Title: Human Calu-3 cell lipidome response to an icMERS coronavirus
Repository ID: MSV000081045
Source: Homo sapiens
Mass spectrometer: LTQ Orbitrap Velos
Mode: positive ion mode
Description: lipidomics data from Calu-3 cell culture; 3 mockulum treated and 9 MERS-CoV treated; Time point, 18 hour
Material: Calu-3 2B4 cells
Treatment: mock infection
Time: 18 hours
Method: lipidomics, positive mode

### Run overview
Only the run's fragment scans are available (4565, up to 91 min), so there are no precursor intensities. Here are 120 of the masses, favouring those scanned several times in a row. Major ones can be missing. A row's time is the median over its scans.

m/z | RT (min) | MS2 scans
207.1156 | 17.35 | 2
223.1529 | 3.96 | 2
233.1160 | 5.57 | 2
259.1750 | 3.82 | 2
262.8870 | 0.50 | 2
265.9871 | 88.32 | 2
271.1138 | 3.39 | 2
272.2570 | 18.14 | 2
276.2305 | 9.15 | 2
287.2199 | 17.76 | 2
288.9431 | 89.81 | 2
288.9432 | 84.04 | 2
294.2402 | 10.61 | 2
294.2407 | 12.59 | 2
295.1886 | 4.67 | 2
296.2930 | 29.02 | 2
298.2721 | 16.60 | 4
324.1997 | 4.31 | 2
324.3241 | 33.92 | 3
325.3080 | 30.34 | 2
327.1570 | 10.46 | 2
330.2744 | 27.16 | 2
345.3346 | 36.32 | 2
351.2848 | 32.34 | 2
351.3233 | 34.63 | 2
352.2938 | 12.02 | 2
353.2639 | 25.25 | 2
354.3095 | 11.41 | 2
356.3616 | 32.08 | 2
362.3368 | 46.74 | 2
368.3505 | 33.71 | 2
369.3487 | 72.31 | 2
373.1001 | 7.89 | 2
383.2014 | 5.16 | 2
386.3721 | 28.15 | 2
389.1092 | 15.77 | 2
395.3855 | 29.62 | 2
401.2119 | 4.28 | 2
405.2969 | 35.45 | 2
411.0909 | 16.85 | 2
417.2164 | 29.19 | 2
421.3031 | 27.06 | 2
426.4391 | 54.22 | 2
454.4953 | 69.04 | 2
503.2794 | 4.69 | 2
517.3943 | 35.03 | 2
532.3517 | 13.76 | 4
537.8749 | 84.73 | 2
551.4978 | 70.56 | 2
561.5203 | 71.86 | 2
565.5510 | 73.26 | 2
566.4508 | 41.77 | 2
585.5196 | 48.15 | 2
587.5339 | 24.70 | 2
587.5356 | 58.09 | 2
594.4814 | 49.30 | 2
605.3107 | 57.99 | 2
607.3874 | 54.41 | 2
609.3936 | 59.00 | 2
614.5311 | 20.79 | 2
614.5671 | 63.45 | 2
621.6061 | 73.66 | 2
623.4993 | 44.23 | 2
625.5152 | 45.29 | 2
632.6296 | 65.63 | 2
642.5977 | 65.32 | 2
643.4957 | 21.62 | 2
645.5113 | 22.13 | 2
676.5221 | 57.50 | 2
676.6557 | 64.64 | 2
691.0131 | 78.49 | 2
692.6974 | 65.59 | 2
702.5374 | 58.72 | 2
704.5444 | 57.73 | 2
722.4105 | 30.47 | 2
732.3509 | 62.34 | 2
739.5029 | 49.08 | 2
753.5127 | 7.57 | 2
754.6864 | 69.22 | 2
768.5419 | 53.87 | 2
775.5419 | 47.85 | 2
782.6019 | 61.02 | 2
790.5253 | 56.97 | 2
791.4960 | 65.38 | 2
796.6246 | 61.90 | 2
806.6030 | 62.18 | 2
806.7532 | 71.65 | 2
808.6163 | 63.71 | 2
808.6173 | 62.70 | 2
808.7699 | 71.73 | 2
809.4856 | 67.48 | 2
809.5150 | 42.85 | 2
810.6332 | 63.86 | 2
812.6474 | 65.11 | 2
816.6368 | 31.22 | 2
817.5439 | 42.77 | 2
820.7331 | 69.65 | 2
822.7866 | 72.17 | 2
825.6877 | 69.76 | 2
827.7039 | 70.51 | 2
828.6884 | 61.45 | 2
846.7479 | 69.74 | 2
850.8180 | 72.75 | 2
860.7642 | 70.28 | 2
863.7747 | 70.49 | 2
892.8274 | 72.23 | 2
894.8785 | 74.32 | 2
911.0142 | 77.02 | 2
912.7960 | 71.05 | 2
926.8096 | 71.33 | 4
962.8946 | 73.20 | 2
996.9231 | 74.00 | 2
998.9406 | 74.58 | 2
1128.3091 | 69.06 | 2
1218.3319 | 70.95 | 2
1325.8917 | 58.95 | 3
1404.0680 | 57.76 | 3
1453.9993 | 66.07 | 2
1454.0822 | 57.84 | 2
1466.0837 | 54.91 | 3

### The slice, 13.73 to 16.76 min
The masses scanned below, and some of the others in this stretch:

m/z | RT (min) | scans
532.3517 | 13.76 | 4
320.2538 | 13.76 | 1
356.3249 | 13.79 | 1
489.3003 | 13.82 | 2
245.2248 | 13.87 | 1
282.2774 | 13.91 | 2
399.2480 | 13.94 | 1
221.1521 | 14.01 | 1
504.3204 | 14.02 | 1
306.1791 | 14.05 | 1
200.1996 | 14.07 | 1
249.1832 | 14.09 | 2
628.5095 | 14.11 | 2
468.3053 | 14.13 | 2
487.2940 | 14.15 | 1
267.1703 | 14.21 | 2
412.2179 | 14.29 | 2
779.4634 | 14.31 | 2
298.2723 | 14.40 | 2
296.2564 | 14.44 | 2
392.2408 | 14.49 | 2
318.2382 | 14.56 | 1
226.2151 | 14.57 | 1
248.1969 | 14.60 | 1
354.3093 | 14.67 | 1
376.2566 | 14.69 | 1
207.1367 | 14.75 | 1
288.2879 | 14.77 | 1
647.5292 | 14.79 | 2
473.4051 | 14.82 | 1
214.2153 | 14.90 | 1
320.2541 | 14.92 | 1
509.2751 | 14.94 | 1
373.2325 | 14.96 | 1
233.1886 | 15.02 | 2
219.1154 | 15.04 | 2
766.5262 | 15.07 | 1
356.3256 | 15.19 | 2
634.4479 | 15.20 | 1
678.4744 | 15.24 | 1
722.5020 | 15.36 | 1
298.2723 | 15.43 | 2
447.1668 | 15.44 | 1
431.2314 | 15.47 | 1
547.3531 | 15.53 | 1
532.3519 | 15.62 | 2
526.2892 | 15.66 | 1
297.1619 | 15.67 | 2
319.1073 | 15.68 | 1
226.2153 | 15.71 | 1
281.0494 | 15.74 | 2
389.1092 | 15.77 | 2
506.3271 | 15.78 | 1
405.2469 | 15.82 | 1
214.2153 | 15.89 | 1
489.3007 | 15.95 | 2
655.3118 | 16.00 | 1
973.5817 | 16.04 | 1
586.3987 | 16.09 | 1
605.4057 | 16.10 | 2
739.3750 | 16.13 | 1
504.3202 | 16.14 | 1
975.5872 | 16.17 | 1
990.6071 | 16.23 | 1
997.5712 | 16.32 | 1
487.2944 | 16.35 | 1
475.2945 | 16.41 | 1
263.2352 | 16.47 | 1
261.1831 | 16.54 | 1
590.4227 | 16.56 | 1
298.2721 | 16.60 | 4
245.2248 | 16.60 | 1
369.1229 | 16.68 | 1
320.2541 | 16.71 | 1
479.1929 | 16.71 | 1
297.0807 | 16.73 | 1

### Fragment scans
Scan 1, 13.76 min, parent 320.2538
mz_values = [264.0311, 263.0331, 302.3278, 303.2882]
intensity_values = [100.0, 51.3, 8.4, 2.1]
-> Ion formula C18H35NNaO2+; adduct and structure open. Another ion of the same compound would help confirm this.

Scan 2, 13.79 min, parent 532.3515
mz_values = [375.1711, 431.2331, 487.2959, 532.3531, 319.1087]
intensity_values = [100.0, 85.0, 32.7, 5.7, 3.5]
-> Mass differences fit C2H7N to 487.2959. Ranked ion formulas (unconfirmed): C31H51NO4P+, score 0.38. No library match.

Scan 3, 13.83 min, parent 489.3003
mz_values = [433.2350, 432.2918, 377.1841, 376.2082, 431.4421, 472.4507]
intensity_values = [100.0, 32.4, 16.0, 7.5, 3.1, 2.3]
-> Ion formula probably C29H44O4P+. What was isolated is the M+2 isotope of that ion.

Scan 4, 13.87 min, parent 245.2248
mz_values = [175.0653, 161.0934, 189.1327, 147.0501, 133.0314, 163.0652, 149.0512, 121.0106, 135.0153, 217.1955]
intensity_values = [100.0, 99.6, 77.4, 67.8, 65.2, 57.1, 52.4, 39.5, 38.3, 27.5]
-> Mass differences fit C2H4 to 217.1955. Ion formula C18H29+; adduct and structure open. A better scan would help confirm this. Some main peaks are unassigned, so the spectrum may be mixed.

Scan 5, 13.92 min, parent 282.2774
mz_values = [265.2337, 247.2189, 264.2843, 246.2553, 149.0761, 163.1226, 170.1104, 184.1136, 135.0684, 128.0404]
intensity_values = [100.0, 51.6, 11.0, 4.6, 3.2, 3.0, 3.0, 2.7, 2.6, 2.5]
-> Ion formula C18H36NO+; adduct and structure open. A better scan would help confirm this. Some main peaks are unassigned, so the spectrum may be mixed.

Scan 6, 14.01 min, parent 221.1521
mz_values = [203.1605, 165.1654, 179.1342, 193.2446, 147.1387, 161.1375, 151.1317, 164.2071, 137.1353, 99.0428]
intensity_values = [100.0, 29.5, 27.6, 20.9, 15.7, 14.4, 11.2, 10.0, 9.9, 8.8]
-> Ion formula C14H21O2+; adduct and structure open. A better scan would help confirm this. Some main peaks are unassigned, so the spectrum may be mixed.

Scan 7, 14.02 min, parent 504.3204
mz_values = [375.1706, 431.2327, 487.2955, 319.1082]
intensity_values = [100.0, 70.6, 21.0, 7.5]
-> Mass differences fit NH3 to 487.2955. Assigned ions: 431.2327 C25H36O4P+, 375.1706 C21H28O4P+. Ion formula probably C29H47NO4P+.
Possible structures for C29H43O4P [M+NH4]+ (probability):
0.47 CC(C)(C)c1cc2c(c(C(C)(C)C)c1)OP(=O)(O)Oc1c(cc(C(C)(C)C)cc1C(C)(C)C)C2
0.53 other

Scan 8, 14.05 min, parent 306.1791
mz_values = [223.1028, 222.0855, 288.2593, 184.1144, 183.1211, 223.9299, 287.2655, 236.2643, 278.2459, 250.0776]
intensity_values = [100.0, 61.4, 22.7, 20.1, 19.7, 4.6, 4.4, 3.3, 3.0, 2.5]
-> Ion formula probably C16H24N3O3+. A better scan would help confirm this.

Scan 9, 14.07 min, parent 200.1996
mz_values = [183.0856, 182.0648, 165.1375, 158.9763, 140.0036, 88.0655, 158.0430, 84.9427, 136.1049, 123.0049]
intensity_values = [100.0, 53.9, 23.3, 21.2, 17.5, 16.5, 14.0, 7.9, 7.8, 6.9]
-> Ion formula probably C12H26NO+. Some main peaks are unassigned, so the spectrum may be mixed.

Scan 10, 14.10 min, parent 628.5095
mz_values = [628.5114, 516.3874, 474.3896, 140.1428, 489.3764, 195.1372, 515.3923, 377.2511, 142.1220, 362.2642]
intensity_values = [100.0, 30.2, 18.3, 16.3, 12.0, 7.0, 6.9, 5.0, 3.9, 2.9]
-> Low-mass fragments fit 140.1428 C9H18N+. Ranked ion formulas (unconfirmed): C36H70NO7+, score 0.75. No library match.

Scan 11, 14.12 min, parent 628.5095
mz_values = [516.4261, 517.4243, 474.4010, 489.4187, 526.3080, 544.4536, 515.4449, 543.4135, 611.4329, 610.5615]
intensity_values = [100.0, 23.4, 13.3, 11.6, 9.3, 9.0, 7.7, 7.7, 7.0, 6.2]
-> Fragment formulas: 517.4243 C33H57O4+, 516.4261 C29H58NO6+. Ion formula probably C36H70NO7+.

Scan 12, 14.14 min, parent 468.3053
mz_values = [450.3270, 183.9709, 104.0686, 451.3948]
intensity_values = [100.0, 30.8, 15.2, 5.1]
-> Ion formula probably C22H47NO7P+. A better scan would help confirm this. Some main peaks are unassigned, so the spectrum may be mixed.

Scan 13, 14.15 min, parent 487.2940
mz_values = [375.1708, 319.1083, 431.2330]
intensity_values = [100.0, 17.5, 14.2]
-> Mass differences fit C4H8 to 431.2330. Assigned ions: 375.1708 C21H28O4P+, 319.1083 C17H20O4P+. Tentatively CC(C)(C)c1cc2c(c(C(C)(C)C)c1)OP(=O)(O)Oc1c(cc(C(C)(C)C)cc1C(C)(C)C)C2 (C29H43O4P, [M+H]+).
Possible structures for C29H43O4P [M+H]+ (probability):
0.54 CC(C)(C)c1cc2c(c(C(C)(C)C)c1)OP(=O)(O)Oc1c(cc(C(C)(C)C)cc1C(C)(C)C)C2
0.04 CC(C)(C)c1ccc2c(C(C)(C)C)c1Cc1c(C(C)(C)C)ccc(c1C(C)(C)C)OP(=O)(O)O2
0.04 COP1(=O)Oc2c(cc(C(C)(C)C)cc2C(C)(C)C)-c2cc(C(C)(C)C)cc(C(C)(C)C)c2O1
0.04 CC(C)(C)c1cc2c(c(C(C)(C)C)c1)Cc1c(cc(C(C)(C)C)cc1C(C)(C)C)OP(=O)(O)O2
0.34 other

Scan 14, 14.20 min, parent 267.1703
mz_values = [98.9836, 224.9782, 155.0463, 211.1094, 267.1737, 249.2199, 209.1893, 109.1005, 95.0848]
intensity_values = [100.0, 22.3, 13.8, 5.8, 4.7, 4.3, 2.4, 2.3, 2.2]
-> Assigned product ions: 211.1094 C8H20O4P+, 155.0463 C4H12O4P+, 98.9836 H4O4P+. [M+H]+ of C12H27O4P, probably Tributyl phosphate, CCCCOP(=O)(OCCCC)OCCCC. Class: Organic phosphoric acids and derivatives.
Possible structures for C12H27O4P [M+H]+ (probability):
0.88 Tributyl phosphate, CCCCOP(=O)(OCCCC)OCCCC
0.12 other

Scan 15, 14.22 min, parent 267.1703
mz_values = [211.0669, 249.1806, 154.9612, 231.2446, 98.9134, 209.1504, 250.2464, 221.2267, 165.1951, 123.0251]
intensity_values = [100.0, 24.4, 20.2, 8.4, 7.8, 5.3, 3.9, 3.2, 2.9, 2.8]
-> Ion formula C12H28O4P+; adduct and structure open. A better scan would help confirm this. Some main peaks are unassigned, so the spectrum may be mixed.

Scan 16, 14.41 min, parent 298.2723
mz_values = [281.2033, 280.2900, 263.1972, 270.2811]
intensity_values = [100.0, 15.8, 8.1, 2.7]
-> Ion formula probably C18H36NO2+. Another ion of the same compound would help confirm this. Some main peaks are unassigned, so the spectrum may be mixed.

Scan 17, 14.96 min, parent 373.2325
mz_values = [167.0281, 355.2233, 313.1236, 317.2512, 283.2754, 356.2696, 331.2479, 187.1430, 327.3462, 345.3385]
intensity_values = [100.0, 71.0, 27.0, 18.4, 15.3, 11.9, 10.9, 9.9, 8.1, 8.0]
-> Mass differences fit H2O to 355.2233. Ion formula probably C21H34NaO4+.

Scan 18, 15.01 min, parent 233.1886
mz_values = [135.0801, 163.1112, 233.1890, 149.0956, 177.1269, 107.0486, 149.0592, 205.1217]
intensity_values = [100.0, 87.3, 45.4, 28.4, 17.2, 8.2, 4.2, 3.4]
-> Ion formula C16H25O+; adduct and structure open.

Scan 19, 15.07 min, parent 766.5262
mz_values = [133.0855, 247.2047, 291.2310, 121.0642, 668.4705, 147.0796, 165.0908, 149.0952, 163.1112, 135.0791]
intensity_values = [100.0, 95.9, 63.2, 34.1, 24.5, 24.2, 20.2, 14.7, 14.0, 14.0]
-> Peaks explained: 291.2310 C19H31O2+, 247.2047 C17H27O+, 133.0855 C6H13O3+, 121.0642 C8H9O+. Ion formula C39H76NO13+; adduct and structure open. Class: Phenol ethers.

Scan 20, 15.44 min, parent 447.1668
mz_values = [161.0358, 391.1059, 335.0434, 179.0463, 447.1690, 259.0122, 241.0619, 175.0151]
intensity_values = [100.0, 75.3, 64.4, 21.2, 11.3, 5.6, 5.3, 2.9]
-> Mass differences fit C4H8 to 391.1059. Ranked ion formulas (unconfirmed): C20H33O7P2+, score 0.40; C25H29NaO4P+, score 0.09. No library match.

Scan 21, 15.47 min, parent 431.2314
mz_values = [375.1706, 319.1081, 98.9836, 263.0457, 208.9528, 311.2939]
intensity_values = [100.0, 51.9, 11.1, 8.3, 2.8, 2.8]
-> Mass differences fit C4H8 to 375.1706. Ranked ion formulas (unconfirmed): C25H36O4P+, score 0.41. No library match.

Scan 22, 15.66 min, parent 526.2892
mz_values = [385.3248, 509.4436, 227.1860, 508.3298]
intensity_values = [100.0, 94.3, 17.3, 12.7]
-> Ion formula probably C27H45NO7P+. A better scan would help confirm this. Some main peaks are unassigned, so the spectrum may be mixed.

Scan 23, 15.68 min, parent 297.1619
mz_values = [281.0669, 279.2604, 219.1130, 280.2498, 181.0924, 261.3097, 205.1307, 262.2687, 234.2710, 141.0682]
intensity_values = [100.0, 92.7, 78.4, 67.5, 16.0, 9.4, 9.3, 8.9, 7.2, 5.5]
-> Ion formula C23H21+; adduct and structure open. A better scan would help confirm this. Some main peaks are unassigned, so the spectrum may be mixed.

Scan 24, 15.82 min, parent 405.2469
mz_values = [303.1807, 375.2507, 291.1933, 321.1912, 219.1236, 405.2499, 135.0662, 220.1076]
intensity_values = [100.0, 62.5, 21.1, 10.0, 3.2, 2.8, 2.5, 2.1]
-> Ranked ion formulas (unconfirmed): C21H33N4O4+, score 0.33. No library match.

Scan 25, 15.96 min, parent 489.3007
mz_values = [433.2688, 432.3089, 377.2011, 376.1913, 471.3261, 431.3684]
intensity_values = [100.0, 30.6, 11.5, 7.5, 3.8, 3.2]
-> Ion formula probably C29H44O4P+. What was isolated is the M+2 isotope of that ion.

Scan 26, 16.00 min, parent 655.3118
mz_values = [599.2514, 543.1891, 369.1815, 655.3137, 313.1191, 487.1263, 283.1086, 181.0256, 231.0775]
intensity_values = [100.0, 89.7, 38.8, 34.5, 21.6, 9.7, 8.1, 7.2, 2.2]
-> Mass differences fit C4H8 to 599.2514. Ranked ion formulas (unconfirmed): C40H44N2NaO5+, score 0.20. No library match.

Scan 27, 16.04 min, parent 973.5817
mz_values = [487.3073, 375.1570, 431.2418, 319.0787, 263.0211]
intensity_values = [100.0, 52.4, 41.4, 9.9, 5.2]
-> Ion formula probably C58H87O8P2+. A better scan would help confirm this.

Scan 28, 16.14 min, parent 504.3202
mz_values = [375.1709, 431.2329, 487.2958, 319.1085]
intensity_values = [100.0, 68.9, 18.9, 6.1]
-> Mass differences fit NH3 to 487.2958. Fragment formulas: 487.2958 C29H44O4P+, 431.2329 C25H36O4P+, 375.1709 C21H28O4P+. Ion formula probably C29H47NO4P+.
Possible structures for C29H43O4P [M+NH4]+ (probability):
0.47 CC(C)(C)c1cc2c(c(C(C)(C)C)c1)OP(=O)(O)Oc1c(cc(C(C)(C)C)cc1C(C)(C)C)C2
0.53 other

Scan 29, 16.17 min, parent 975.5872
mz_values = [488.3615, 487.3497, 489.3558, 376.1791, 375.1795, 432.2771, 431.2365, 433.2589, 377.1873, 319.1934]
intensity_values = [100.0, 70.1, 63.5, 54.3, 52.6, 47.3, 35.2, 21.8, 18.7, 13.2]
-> Ion formula probably C58H87O8P2+. What was isolated is the M+2 isotope of that ion.

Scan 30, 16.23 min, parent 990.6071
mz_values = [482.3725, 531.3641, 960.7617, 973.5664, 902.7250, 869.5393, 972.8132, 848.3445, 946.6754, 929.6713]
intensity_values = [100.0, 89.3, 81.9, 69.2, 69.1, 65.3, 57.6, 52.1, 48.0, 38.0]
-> Ion formula probably C58H90NO8P2+. Another ion of the same compound would help confirm this.

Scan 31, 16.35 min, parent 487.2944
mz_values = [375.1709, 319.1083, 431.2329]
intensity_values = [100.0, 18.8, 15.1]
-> Mass differences fit C4H8 to 431.2329. Assigned product ions: 431.2329 C25H36O4P+, 375.1709 C21H28O4P+, 319.1083 C17H20O4P+. Tentatively CC(C)(C)c1cc2c(c(C(C)(C)C)c1)OP(=O)(O)Oc1c(cc(C(C)(C)C)cc1C(C)(C)C)C2 (C29H43O4P, [M+H]+).
Possible structures for C29H43O4P [M+H]+ (probability):
0.53 CC(C)(C)c1cc2c(c(C(C)(C)C)c1)OP(=O)(O)Oc1c(cc(C(C)(C)C)cc1C(C)(C)C)C2
0.04 CC(C)(C)c1ccc2c(C(C)(C)C)c1Cc1c(C(C)(C)C)ccc(c1C(C)(C)C)OP(=O)(O)O2
0.04 COP1(=O)Oc2c(cc(C(C)(C)C)cc2C(C)(C)C)-c2cc(C(C)(C)C)cc(C(C)(C)C)c2O1
0.04 CC(C)(C)c1cc2c(c(C(C)(C)C)c1)Cc1c(cc(C(C)(C)C)cc1C(C)(C)C)OP(=O)(O)O2
0.35 other

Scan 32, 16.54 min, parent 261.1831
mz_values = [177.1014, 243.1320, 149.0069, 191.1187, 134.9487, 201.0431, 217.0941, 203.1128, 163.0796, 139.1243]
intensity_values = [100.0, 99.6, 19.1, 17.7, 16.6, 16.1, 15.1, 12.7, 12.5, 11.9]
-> Ion formula C17H25O2+; adduct and structure open. A better scan would help confirm this. Some main peaks are unassigned, so the spectrum may be mixed.

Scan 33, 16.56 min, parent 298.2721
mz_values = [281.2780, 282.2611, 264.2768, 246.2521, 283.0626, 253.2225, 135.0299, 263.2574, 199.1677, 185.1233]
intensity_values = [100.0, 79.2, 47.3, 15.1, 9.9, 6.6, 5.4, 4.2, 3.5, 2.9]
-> Ion formula probably C18H36NO2+. Some main peaks are unassigned, so the spectrum may be mixed.

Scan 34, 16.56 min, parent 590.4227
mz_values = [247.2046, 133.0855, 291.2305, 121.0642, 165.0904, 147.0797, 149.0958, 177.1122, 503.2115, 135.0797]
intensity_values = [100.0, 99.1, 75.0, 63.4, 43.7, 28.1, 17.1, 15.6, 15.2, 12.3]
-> Assigned product ions: 291.2305 C19H31O2+, 247.2046 C17H27O+, 121.0642 C8H9O+. Tentatively CCCCCCCCCc1ccc(OCCOCCOCCOCCOCCOCCOCCOCCO)cc1 or a related isomer (C31H56O9, [M+NH4]+).
Possible structures for C31H56O9 [M+NH4]+ (probability):
0.48 CCCCCCCCCc1ccc(OCCOCCOCCOCCOCCOCCOCCOCCO)cc1
0.04 CCC(C)CCC(CC)c1ccc(OCCOCCOCCOCCOCCOCCOCCOCCO)cc1
0.04 CCCCCCC(C)(C)c1ccc(OCCOCCOCCOCCOCCOCCOCCOCCO)cc1
0.03 CCCCC(CCCC)c1ccc(OCCOCCOCCOCCOCCOCCOCCOCCO)cc1
0.41 other

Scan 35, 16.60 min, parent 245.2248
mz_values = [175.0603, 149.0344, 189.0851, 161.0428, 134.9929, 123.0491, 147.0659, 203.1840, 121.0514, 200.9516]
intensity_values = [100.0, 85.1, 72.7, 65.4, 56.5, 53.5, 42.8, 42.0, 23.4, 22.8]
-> Ion formula C18H29+; adduct and structure open. A better scan would help confirm this. Some main peaks are unassigned, so the spectrum may be mixed.

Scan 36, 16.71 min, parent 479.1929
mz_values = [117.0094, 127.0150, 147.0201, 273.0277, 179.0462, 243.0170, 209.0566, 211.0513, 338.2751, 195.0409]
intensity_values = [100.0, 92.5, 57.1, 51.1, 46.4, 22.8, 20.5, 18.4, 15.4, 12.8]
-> Peaks explained: 273.0277 C7H15O7P2+, 147.0201 C5H8O3P+, 127.0150 C2H8O4P+. C21H37O8P2+; most likely C21H36O8P2 as [M+H]+. No structure assigned.
Possible structures for C21H36O8P2 [M+H]+ (probability):
0.13 COP(=O)(OC)OCC1(CO)COP(Oc2ccc(C(C)(C)C)cc2C(C)(C)C)OC1 (in silico)
0.87 other

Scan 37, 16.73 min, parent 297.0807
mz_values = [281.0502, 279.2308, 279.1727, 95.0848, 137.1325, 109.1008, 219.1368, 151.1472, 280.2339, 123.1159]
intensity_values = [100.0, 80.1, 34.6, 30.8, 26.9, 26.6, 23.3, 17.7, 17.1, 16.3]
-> Low-mass fragments fit 109.1008 C8H13+, 95.0848 C7H11+. No confident formula. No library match.

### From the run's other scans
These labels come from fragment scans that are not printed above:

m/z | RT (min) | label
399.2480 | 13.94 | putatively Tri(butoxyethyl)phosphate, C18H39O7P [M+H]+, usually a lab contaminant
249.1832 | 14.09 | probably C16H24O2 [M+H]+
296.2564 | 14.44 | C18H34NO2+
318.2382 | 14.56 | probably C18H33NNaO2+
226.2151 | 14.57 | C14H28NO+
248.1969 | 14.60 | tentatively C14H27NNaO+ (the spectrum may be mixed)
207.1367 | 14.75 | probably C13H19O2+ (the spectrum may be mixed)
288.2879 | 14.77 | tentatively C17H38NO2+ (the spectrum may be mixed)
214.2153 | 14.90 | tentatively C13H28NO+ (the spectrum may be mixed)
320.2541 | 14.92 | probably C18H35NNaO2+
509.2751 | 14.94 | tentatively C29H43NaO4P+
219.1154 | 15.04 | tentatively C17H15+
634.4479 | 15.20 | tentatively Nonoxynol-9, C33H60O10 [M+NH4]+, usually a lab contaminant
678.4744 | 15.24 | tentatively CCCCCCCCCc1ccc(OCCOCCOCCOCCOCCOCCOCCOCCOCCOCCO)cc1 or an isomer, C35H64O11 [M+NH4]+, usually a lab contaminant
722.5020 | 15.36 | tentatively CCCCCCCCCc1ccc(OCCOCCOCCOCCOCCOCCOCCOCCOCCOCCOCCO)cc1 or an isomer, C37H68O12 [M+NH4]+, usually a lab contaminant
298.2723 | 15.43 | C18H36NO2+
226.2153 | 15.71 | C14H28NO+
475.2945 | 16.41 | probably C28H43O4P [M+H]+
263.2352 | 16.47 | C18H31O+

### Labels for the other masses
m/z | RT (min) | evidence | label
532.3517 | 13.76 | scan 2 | unknown
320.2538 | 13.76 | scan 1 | probably C18H35NNaO2+
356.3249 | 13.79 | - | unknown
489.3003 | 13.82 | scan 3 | perhaps an isotope peak of C29H44O4P+
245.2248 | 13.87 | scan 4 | probably C18H29+ (the spectrum may be mixed)
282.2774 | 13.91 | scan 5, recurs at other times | probably C18H36NO+ (the spectrum may be mixed) (perhaps background, or a peak's tail)
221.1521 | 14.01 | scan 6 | probably C14H21O2+ (the spectrum may be mixed)
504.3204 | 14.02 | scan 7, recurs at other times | tentatively C29H47NO4P+ (perhaps background, or a peak's tail)
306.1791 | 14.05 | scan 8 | tentatively C16H24N3O3+
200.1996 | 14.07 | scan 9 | tentatively C12H26NO+ (the spectrum may be mixed)
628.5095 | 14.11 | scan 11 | tentatively C36H70NO7+
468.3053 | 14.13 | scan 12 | tentatively C22H47NO7P+ (the spectrum may be mixed)
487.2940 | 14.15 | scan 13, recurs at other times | tentatively CC(C)(C)c1cc2c(c(C(C)(C)C)c1)OP(=O)(O)Oc1c(cc(C(C)(C)C)cc1C(C)(C)C)C2, C29H43O4P [M+H]+, usually a lab contaminant (perhaps background, or a peak's tail)
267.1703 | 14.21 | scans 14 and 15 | likely Tributyl phosphate, C12H27O4P [M+H]+, usually a lab contaminant
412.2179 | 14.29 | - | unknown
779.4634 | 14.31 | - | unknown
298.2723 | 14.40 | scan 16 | tentatively C18H36NO2+ (the spectrum may be mixed)
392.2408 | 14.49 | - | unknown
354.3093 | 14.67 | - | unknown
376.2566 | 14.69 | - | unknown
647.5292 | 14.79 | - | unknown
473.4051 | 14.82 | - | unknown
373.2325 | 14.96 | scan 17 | tentatively C21H34NaO4+
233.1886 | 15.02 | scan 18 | C16H25O+
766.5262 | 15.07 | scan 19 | C39H76NO13+
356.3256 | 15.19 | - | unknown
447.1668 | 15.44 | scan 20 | unknown
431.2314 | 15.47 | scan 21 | unknown
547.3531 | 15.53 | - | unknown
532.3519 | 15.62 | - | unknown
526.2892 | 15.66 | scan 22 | tentatively C27H45NO7P+ (the spectrum may be mixed)
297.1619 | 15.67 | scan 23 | probably C23H21+ (the spectrum may be mixed)
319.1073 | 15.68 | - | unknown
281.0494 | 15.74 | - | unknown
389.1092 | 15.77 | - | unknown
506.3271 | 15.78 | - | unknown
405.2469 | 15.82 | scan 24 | unknown
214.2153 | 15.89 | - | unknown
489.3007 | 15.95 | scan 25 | perhaps an isotope peak of C29H44O4P+
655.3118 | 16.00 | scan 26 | unknown
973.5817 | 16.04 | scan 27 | tentatively C58H87O8P2+
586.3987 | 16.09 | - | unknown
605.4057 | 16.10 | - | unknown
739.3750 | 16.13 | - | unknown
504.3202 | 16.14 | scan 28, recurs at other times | tentatively C29H47NO4P+ (perhaps background, or a peak's tail)
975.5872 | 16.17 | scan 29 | perhaps an isotope peak of C58H87O8P2+
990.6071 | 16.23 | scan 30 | tentatively C58H90NO8P2+
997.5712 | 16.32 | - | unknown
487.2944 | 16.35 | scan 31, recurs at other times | tentatively CC(C)(C)c1cc2c(c(C(C)(C)C)c1)OP(=O)(O)Oc1c(cc(C(C)(C)C)cc1C(C)(C)C)C2, C29H43O4P [M+H]+, usually a lab contaminant (perhaps background, or a peak's tail)
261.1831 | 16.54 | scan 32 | probably C17H25O2+ (the spectrum may be mixed)
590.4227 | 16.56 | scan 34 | tentatively CCCCCCCCCc1ccc(OCCOCCOCCOCCOCCOCCOCCOCCO)cc1 or an isomer, C31H56O9 [M+NH4]+, usually a lab contaminant
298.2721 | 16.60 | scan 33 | tentatively C18H36NO2+ (the spectrum may be mixed)
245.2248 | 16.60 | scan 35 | probably C18H29+ (the spectrum may be mixed)
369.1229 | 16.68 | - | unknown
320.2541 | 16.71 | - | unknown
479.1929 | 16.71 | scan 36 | probably C21H36O8P2 [M+H]+
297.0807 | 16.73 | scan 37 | unknown